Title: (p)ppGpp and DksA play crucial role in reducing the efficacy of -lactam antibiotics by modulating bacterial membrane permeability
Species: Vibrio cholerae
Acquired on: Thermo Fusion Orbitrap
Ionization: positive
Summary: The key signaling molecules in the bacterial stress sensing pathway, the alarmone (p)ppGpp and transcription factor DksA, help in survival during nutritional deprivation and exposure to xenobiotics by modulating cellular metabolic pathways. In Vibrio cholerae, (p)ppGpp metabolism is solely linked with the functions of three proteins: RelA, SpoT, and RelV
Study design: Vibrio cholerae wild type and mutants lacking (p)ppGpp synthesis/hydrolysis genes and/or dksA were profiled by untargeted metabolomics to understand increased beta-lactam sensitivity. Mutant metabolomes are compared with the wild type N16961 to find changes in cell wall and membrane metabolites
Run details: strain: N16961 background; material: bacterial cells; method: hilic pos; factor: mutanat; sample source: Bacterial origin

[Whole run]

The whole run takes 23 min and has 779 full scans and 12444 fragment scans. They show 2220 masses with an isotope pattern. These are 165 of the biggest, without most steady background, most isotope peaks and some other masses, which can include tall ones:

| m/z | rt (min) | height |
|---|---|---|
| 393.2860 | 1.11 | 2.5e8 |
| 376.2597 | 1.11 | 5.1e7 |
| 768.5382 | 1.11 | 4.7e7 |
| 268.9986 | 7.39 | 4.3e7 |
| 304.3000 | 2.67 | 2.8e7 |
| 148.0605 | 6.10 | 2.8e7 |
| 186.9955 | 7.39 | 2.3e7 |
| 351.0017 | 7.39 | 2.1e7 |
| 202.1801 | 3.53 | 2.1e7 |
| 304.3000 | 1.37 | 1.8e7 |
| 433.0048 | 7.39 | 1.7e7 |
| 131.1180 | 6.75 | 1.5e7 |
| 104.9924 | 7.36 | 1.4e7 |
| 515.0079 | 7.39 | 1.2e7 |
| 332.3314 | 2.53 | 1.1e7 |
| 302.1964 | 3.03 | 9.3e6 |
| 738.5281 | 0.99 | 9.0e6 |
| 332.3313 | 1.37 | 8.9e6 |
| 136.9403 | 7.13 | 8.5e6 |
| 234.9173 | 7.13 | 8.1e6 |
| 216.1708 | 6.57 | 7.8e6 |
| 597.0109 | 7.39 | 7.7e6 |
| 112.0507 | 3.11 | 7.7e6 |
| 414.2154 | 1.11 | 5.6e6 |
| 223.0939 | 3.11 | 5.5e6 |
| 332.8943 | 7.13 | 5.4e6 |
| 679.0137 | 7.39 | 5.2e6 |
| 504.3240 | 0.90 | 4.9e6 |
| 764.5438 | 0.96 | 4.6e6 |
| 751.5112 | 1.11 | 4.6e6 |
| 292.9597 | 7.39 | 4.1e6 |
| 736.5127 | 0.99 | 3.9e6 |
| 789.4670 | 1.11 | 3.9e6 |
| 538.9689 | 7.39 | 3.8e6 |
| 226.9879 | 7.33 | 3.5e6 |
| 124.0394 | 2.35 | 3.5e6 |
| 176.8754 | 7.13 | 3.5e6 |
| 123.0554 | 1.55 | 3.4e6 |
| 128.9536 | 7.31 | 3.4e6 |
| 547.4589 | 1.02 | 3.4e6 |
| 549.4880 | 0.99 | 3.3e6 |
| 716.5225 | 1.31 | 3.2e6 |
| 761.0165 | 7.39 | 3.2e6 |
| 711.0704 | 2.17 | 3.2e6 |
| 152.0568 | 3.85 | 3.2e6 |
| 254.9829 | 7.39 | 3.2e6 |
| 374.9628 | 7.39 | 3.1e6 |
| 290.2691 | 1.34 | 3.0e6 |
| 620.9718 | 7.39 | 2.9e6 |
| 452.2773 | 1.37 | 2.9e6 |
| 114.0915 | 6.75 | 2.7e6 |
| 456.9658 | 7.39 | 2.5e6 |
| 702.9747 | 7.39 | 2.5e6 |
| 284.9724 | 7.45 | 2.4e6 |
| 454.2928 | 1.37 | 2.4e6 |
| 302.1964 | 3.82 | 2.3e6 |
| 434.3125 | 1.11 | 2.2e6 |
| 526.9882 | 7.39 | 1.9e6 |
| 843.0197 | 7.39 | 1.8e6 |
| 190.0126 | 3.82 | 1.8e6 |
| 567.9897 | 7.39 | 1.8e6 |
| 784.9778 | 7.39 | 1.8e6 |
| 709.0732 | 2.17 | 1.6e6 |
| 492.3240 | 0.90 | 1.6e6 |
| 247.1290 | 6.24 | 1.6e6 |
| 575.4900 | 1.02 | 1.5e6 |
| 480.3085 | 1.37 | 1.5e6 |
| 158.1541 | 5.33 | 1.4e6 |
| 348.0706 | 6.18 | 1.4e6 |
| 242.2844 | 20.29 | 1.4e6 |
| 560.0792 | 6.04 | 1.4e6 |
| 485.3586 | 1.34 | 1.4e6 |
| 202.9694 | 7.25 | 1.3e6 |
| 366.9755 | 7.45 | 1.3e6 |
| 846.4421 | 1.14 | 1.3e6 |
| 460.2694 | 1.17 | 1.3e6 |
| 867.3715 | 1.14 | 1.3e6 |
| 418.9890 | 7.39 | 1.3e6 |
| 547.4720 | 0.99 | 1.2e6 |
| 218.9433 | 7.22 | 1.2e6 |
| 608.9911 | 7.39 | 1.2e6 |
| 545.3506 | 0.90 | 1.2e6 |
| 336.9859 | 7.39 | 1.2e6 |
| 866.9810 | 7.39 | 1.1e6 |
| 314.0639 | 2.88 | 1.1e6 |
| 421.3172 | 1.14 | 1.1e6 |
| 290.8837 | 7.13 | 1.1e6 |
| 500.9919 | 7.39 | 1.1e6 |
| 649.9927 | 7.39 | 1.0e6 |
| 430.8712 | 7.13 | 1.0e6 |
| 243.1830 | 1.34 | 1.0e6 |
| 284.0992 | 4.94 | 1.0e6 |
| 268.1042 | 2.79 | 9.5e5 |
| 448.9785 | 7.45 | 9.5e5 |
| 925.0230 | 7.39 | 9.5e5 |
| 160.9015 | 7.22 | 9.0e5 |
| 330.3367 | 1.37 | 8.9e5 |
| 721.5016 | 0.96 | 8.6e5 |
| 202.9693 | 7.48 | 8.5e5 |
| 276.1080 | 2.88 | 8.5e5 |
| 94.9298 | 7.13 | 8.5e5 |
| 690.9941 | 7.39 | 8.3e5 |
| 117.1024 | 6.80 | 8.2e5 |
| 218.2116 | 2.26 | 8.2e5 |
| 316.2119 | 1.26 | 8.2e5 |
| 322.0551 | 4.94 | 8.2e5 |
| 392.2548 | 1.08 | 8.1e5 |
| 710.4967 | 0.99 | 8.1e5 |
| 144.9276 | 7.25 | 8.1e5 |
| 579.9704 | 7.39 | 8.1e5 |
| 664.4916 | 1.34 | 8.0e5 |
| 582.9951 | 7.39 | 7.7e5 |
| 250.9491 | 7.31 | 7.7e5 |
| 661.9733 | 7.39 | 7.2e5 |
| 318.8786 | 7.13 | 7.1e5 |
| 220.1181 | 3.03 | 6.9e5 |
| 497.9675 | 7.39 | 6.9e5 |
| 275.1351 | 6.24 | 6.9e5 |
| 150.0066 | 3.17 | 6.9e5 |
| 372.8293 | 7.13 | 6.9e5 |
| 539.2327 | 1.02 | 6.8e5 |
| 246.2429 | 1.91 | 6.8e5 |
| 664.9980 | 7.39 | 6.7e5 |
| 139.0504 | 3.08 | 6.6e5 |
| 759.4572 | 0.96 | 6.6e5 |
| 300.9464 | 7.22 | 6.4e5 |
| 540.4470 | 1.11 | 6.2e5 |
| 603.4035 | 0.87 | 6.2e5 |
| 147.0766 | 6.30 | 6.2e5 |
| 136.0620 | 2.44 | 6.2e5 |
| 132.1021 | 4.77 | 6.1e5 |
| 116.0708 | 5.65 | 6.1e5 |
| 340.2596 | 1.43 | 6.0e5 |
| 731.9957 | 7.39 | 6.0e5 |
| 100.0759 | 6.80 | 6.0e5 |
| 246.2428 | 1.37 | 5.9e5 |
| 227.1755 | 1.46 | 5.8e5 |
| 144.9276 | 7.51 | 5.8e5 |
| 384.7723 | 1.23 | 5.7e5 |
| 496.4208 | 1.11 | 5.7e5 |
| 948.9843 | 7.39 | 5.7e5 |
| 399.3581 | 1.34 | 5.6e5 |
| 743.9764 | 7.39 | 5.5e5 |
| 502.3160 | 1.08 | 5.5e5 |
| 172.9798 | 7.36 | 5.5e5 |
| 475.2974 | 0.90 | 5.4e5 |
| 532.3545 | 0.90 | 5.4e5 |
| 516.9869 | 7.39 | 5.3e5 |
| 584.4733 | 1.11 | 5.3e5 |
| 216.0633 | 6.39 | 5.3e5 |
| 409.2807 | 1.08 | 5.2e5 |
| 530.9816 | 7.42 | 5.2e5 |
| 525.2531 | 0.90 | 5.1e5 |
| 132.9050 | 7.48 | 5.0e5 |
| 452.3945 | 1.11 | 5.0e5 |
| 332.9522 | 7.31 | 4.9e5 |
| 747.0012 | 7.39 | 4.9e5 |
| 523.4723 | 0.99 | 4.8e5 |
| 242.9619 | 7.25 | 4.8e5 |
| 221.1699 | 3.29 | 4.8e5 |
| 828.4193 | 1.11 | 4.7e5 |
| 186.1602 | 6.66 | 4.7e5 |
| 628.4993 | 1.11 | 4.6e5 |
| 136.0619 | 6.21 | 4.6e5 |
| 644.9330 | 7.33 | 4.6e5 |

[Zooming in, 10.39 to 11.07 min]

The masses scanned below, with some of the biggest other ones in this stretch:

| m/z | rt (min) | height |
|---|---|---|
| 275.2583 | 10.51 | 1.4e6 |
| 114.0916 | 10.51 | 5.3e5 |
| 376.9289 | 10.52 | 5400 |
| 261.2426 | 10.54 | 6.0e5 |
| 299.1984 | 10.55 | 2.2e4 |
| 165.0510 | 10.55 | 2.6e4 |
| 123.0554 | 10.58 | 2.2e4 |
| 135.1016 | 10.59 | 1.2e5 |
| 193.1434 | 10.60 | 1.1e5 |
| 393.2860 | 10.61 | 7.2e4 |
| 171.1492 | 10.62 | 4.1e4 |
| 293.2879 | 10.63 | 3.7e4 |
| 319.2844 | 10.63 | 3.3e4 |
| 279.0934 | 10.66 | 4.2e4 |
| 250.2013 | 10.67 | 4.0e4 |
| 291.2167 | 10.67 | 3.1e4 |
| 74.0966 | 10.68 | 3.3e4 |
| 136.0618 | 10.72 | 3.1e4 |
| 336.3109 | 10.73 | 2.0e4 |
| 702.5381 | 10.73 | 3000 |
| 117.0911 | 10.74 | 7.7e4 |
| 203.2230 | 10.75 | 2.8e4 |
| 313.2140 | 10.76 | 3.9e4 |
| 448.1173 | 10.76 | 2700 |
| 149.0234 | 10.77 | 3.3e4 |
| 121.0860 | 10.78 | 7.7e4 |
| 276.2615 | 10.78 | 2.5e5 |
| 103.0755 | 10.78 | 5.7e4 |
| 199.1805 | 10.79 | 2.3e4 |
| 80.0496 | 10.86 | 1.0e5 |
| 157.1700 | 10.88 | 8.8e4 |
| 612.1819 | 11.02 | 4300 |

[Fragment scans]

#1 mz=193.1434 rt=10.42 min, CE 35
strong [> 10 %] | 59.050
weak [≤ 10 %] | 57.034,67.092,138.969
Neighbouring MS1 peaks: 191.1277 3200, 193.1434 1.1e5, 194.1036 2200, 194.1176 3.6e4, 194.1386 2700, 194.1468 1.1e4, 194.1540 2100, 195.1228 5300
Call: Composition C9H21O4+; not identified further. Confidence 0.98.
Peak formulas, by exact mass:
57.034: C3H5O+
59.050: C3H7O+

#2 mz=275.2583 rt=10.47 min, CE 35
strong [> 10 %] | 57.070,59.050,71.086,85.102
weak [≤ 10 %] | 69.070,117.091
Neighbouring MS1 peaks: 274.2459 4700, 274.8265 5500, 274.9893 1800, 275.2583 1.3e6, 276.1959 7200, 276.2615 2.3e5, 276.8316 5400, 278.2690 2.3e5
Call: C16H35O3+; most likely C16H34O3 as [M+H]+. No structure assigned. Confidence 0.99.
Structure candidates for C16H34O3 [M+H]+, most likely first:
1-(1-decoxypropan-2-yloxy)propan-2-ol, CCCCCCCCCCOCC(C)OCC(C)O 0.11
CC(C)CCCC(C)CCOCC(C)OCC(C)O (in silico) 0.08
other 0.81
Peak formulas, by exact mass:
57.070: C4H9+
59.050: C3H7O+
71.086: C5H11+
85.102: C6H13+
117.091: C6H13O2+

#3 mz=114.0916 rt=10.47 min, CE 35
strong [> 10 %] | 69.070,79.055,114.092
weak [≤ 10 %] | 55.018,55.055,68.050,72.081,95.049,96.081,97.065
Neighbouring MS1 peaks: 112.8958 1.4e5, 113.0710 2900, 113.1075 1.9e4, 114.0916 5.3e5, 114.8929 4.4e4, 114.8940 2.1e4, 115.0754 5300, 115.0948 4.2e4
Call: Composition C6H12NO+; not identified further. Confidence 1.00.
Peak formulas, by exact mass:
55.018: C3H3O+
55.055: C4H7+
68.050: C4H6N+
69.070: C5H9+
72.081: C4H10N+
79.055: C6H7+
96.081: C6H10N+
97.065: C6H9O+
114.092: precursor

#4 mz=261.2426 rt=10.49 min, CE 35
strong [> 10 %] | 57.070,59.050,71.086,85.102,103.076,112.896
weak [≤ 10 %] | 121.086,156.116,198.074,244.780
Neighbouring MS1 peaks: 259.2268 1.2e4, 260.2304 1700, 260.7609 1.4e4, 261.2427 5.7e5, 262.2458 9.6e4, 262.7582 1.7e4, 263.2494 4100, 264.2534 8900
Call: C15H33O3+; most likely C15H32O3 as [M+H]+. No structure assigned. Confidence 0.97. Class: Organooxygen compounds.
Structure candidates for C15H32O3 [M+H]+, most likely first:
1-[2-(2-methoxyethoxy)ethoxy]decane, CCCCCCCCCCOCCOCCOC 0.45
other 0.55
Peak formulas, by exact mass:
57.070: C4H9+
59.050: C3H7O+
71.086: C5H11+
85.102: C6H13+
103.076: C5H11O2+
121.086: C5H13O3+

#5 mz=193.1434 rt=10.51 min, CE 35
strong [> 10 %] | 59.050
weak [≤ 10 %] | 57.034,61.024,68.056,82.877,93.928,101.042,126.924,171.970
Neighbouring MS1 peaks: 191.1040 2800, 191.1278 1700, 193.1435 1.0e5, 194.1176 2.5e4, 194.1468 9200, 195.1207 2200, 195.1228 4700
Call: Composition C9H21O4+; not identified further. Confidence 0.98. Class: Organooxygen compounds.
Peak formulas, by exact mass:
57.034: C3H5O+
59.050: C3H7O+

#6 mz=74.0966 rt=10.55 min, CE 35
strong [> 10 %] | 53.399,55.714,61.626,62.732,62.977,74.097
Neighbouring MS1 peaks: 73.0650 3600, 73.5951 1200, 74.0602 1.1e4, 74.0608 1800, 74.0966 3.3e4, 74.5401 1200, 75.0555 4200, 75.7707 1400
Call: Composition C4H12N+; not identified further. This scan alone may not settle the call. Much of the strong signal is not assigned to this ion.

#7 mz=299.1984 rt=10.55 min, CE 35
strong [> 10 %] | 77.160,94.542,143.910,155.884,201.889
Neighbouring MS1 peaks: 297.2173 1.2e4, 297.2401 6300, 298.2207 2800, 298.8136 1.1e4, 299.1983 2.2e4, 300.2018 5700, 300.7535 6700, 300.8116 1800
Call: Composition C15H32KO3+; not identified further. This ion alone may not settle the call. Much of the strong signal is not assigned to this ion.

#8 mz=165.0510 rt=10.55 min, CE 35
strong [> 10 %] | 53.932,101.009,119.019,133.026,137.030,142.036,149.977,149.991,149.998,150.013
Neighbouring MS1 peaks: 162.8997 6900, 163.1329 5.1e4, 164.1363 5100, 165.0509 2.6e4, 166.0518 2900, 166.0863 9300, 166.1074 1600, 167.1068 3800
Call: Reads as magnesium adduct ion (MgC6H9N2O2+). Confidence 0.65.

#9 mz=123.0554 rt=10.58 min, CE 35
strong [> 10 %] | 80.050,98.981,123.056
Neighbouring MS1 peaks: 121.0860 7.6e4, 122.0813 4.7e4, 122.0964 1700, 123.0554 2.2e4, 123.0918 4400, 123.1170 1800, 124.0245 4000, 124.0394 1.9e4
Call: C6H7N2O+; most likely C6H6N2O as [M+H]+. No structure assigned. This scan alone may not settle the call. Confidence 0.80.
Structure candidates for C6H6N2O [M+H]+, most likely first:
Nicotinamide, NC(=O)c1cccnc1 0.43
Isonicotinamide, NC(=O)c1ccncc1 0.16
4H-pyrrolo[1,2-e][1,2,5]oxadiazine, C1=NOc2cccn2C1 0.07
other 0.34
Peak formulas, by exact mass:
80.050: C5H6N+
123.056: precursor

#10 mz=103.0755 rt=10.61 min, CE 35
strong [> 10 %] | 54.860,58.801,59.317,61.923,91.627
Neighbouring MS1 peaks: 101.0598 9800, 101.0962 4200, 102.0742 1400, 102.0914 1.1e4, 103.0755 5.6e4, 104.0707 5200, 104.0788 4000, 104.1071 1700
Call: Composition C5H11O2+; not identified further. This scan alone may not settle the call. Much of the strong signal is not assigned to this ion.

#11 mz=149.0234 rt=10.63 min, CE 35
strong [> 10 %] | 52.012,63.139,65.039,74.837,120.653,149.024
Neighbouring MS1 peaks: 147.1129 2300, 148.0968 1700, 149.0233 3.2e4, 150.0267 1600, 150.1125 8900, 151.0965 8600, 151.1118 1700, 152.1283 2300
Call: Composition C8H5O3+; not identified further. This scan alone may not settle the call. Much of the strong signal is not assigned to this ion.

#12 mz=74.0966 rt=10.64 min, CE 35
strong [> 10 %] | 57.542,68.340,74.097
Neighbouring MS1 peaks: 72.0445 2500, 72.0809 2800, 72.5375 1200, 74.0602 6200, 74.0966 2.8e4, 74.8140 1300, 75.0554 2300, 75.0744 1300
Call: Composition C4H12N+; not identified further. This scan alone may not settle the call.

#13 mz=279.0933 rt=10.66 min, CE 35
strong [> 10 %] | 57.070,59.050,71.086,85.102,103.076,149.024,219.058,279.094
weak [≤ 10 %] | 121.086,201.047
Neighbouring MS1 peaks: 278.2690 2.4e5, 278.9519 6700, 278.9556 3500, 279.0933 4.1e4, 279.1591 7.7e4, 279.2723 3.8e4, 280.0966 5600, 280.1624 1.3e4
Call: Best ion formula, uncertain: C18H16OP+. Much of the strong signal is not assigned to this ion. The spectrum may be mixed.

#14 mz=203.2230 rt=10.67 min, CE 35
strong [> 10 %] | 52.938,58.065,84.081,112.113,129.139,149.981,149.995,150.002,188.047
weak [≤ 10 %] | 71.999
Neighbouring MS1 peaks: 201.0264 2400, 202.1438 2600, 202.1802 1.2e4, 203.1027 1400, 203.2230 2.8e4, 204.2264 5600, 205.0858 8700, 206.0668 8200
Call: Composition C10H27N4+; not identified further. This scan alone may not settle the call. Much of the strong signal is not assigned to this ion.

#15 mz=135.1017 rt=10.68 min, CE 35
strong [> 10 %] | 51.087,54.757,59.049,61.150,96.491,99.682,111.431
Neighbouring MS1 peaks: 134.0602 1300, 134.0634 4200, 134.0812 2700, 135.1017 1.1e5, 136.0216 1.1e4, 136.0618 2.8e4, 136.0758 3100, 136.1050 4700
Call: Composition C6H15O3+; not identified further. This scan alone may not settle the call. Much of the strong signal is not assigned to this ion.

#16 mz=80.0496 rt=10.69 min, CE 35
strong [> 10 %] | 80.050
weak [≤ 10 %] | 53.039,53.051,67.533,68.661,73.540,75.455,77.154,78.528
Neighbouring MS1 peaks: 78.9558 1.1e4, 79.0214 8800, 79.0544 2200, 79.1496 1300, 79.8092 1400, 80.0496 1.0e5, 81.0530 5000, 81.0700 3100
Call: Composition C5H6N+; not identified further. This scan alone may not settle the call.

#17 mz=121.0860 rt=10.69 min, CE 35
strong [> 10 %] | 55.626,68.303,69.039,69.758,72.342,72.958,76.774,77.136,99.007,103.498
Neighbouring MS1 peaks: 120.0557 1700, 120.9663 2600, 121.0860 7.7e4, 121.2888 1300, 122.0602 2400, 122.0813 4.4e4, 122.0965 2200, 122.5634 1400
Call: C5H13O3+; most likely C5H12O3 as [M+H]+. No structure assigned. Much of the strong signal is not assigned to this ion.

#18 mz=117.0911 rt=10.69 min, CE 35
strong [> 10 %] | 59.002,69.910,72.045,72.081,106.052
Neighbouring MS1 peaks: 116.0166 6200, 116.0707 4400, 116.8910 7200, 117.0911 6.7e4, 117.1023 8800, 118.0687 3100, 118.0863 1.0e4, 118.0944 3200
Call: C6H13O2+; most likely C6H12O2 as [M+H]+. No structure assigned. Much of the strong signal is not assigned to this ion.

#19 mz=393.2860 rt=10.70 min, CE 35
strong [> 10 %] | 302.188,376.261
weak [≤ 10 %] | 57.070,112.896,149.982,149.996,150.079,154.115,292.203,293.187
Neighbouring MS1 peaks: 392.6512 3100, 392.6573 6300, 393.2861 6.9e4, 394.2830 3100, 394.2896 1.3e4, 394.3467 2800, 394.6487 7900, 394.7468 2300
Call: [M+NH4]+ of C21H33N3O3; a weak lead is CC(C)(C)C(=O)Nc1cc(NC(=O)C(C)(C)C)cc(NC(=O)C(C)(C)C)c1 or something close to it. Confidence 0.51. Class: Benzene and substituted derivatives.
Structure candidates for C21H33N3O3 [M+NH4]+, most likely first:
CC(C)(C)C(=O)Nc1cc(NC(=O)C(C)(C)C)cc(NC(=O)C(C)(C)C)c1 0.42
other 0.58
Peak formulas, by exact mass:
57.070: C4H9+
292.203: C16H26N3O2+
293.187: C16H25N2O3+
302.188: C19H26O3+•
376.261: C21H34N3O3+

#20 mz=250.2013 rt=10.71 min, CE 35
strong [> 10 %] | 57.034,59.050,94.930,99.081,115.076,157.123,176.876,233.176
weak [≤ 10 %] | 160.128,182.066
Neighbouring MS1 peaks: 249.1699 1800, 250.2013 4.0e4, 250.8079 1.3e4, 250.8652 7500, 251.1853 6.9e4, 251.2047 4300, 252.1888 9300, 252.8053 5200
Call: Best ion formula, uncertain: C12H28NO4+. Confidence 0.67.
Structure candidates for C12H24O4 [M+NH4]+, most likely first:
C=CCOCC(C)OCC(C)OCC(C)O 0.31
2-[2-(2-prop-2-enoxypropoxy)propoxy]propan-1-ol, C=CCOC(C)COC(C)COC(C)CO 0.05
other 0.64
Peak formulas, by exact mass:
57.034: C3H5O+
59.050: C3H7O+
99.081: C6H11O+
115.076: C6H11O2+
157.123: C9H17O2+
233.176: C12H25O4+

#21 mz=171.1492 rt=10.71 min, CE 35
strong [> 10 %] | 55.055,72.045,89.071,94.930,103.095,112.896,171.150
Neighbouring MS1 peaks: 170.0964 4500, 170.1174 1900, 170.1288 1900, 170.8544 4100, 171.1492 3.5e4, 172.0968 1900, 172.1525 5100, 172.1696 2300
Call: Tentatively 3-Cyclohexyl-1,1-dimethylurea, CN(C)C(=O)NC1CCCCC1 (C9H18N2O, [M+H]+). Confidence 0.60.
Structure candidates for C9H18N2O [M+H]+, most likely first:
3-Cyclohexyl-1,1-dimethylurea, CN(C)C(=O)NC1CCCCC1 0.60
N,N,4,4,6-pentamethyl-5,6-dihydro-1,3-oxazin-2-amine, CC1CC(C)(C)N=C(N(C)C)O1 0.05
other 0.35
Peak formulas, by exact mass:
55.055: C4H7+
72.045: C3H6NO+
89.071: C3H9N2O+
171.150: precursor

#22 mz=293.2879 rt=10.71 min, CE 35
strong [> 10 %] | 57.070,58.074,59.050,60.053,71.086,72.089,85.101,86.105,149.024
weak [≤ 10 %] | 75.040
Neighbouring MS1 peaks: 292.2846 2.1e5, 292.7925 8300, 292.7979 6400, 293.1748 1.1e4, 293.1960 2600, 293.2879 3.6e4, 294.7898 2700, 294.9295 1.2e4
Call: C16H38NO3+; most likely C16H34O3 as [M+NH4]+. No structure assigned. The selected precursor is its M+1 isotope peak. Confidence 0.89.

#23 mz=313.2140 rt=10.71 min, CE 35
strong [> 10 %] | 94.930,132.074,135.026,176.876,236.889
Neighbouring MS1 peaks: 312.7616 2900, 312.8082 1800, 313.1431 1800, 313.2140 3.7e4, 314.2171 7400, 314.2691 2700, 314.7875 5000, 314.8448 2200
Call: Composition C16H34KO3+; not identified further. This ion alone may not settle the call. Much of the strong signal is not assigned to this ion.

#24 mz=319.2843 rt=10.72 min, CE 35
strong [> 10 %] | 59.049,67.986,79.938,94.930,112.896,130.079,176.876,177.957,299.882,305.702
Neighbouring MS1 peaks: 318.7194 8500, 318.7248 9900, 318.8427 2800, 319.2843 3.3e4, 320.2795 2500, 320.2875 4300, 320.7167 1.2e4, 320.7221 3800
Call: Best ion formula, uncertain: C18H39O4+. This ion alone may not settle the call. Much of the strong signal is not assigned to this ion.

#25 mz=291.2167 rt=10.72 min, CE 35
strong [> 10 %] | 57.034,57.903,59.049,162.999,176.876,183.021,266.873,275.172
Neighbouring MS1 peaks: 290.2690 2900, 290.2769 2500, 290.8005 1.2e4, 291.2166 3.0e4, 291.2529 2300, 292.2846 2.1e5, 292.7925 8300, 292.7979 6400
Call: Best ion formula, uncertain: C15H31O5+. This scan alone may not settle the call. Much of the strong signal is not assigned to this ion.

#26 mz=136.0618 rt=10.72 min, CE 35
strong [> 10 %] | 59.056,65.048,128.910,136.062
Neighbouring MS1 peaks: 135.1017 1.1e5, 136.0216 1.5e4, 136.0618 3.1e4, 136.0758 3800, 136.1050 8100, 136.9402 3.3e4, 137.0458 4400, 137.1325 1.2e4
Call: Best ion formula, uncertain: C5H6N5+.

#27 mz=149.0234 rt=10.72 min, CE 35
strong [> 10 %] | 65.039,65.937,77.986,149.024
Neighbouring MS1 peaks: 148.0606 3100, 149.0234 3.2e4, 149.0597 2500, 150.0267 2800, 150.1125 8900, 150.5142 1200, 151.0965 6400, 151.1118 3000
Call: Composition C8H5O3+; not identified further. Possibly formed in the source.

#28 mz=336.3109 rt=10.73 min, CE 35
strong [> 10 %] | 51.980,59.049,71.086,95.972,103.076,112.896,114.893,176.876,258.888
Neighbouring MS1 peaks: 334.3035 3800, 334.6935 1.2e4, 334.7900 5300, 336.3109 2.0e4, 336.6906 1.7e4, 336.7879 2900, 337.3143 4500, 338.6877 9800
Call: Best ion formula, uncertain: C18H42NO4+. This scan alone may not settle the call. Much of the strong signal is not assigned to this ion.

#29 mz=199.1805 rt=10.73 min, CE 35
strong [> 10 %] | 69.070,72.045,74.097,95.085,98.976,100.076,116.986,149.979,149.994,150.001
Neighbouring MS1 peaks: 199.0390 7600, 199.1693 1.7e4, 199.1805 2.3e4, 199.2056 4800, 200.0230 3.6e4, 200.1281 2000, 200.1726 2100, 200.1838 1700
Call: C11H23N2O+; most likely C11H22N2O as [M+H]+. No structure assigned. The spectrum may be mixed.

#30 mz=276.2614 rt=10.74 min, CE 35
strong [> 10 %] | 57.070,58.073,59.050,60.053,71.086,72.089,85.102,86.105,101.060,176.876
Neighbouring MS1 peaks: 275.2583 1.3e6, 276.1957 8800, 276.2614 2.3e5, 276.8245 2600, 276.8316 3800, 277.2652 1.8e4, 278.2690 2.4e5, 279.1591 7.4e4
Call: C16H35O3+; most likely C16H34O3 as [M+H]+. No structure assigned. The selected precursor is its M+1 isotope peak. Confidence 0.90.

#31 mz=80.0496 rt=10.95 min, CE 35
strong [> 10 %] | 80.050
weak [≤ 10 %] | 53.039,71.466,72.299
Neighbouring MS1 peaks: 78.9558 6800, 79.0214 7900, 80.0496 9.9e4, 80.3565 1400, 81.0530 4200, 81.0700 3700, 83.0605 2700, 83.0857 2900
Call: Composition C5H6N+; not identified further. This scan alone may not settle the call. Confidence 0.97.
Peak formulas, by exact mass:
53.039: C4H5+
80.050: precursor

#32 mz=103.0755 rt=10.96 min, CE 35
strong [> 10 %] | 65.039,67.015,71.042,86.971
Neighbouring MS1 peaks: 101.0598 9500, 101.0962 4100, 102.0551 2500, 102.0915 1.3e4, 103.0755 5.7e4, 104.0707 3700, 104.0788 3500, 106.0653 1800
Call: C5H11O2+; most likely C5H10O2 as [M+H]+. No structure assigned. Much of the strong signal is not assigned to this ion.

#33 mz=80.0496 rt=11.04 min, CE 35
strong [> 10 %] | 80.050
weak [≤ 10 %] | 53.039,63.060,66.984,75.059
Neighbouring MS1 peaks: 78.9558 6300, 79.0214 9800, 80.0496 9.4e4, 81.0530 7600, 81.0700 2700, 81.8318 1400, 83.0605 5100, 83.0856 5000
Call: Composition C5H6N+; not identified further. Confidence 1.00.
Peak formulas, by exact mass:
53.039: C4H5+
80.050: precursor

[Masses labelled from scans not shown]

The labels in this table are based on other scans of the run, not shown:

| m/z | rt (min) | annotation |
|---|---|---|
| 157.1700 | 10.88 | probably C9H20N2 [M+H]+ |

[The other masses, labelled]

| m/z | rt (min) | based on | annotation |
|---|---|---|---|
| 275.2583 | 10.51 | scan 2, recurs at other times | probably C16H34O3 [M+H]+ (perhaps background, or a peak's tail) |
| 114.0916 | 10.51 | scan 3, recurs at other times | C6H12NO+ (perhaps background, or a peak's tail) |
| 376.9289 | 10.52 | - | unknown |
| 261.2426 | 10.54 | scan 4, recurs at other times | probably C15H32O3 [M+H]+ (perhaps background, or a peak's tail) |
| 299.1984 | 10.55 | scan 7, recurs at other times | probably C15H32KO3+ (the spectrum may be mixed) (perhaps background, or a peak's tail) |
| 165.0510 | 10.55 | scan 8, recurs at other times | probably a magnesium adduct ion (perhaps background, or a peak's tail) |
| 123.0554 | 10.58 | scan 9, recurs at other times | probably C6H6N2O [M+H]+ (perhaps background, or a peak's tail) |
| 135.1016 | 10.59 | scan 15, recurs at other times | probably C6H15O3+ (the spectrum may be mixed) (perhaps background, or a peak's tail) |
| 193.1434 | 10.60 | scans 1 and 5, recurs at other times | C9H21O4+ (perhaps background, or a peak's tail) |
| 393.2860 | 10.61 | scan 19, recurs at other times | tentatively CC(C)(C)C(=O)Nc1cc(NC(=O)C(C)(C)C)cc(NC(=O)C(C)(C)C)c1 or an isomer, C21H33N3O3 [M+NH4]+, usually a lab contaminant (perhaps background, or a peak's tail) |
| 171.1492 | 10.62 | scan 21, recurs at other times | tentatively 3-Cyclohexyl-1,1-dimethylurea, C9H18N2O [M+H]+ (perhaps background, or a peak's tail) |
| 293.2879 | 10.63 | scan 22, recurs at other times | perhaps an isotope peak of C16H38NO3+ (perhaps background, or a peak's tail) |
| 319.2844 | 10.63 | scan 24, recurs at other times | tentatively C18H39O4+ (the spectrum may be mixed) (perhaps background, or a peak's tail) |
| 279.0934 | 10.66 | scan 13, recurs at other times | tentatively C18H16OP+ (the spectrum may be mixed) (perhaps background, or a peak's tail) |
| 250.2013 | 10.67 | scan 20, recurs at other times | tentatively C12H28NO4+ (perhaps background, or a peak's tail) |
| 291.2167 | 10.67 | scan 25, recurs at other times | tentatively C15H31O5+ (the spectrum may be mixed) (perhaps background, or a peak's tail) |
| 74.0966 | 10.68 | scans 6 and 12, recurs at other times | probably C4H12N+ (the spectrum may be mixed) (perhaps background, or a peak's tail) |
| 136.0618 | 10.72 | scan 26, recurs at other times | tentatively C5H6N5+ (perhaps background, or a peak's tail) |
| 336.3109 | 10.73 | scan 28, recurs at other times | tentatively C18H42NO4+ (the spectrum may be mixed) (perhaps background, or a peak's tail) |
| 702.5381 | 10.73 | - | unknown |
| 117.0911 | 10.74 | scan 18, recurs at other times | probably C6H12O2 [M+H]+ (the spectrum may be mixed) (perhaps background, or a peak's tail) |
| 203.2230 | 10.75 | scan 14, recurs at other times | probably C10H27N4+ (the spectrum may be mixed) (perhaps background, or a peak's tail) |
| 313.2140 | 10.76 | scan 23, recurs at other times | probably C16H34KO3+ (the spectrum may be mixed) (perhaps background, or a peak's tail) |
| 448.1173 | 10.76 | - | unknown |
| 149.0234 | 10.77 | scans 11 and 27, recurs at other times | probably C8H5O3+ (the spectrum may be mixed) (perhaps background, or a peak's tail) |
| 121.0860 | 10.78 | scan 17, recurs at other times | probably C5H12O3 [M+H]+ (the spectrum may be mixed) (perhaps background, or a peak's tail) |
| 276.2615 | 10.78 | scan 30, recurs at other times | perhaps an isotope peak of C16H35O3+ (perhaps background, or a peak's tail) |
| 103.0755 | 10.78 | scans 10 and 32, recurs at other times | probably C5H10O2 [M+H]+ (the spectrum may be mixed) (perhaps background, or a peak's tail) |
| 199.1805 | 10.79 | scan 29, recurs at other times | probably C11H22N2O [M+H]+ (the spectrum may be mixed) (perhaps background, or a peak's tail) |
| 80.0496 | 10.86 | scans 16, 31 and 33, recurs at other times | probably C5H6N+ (perhaps background, or a peak's tail) |
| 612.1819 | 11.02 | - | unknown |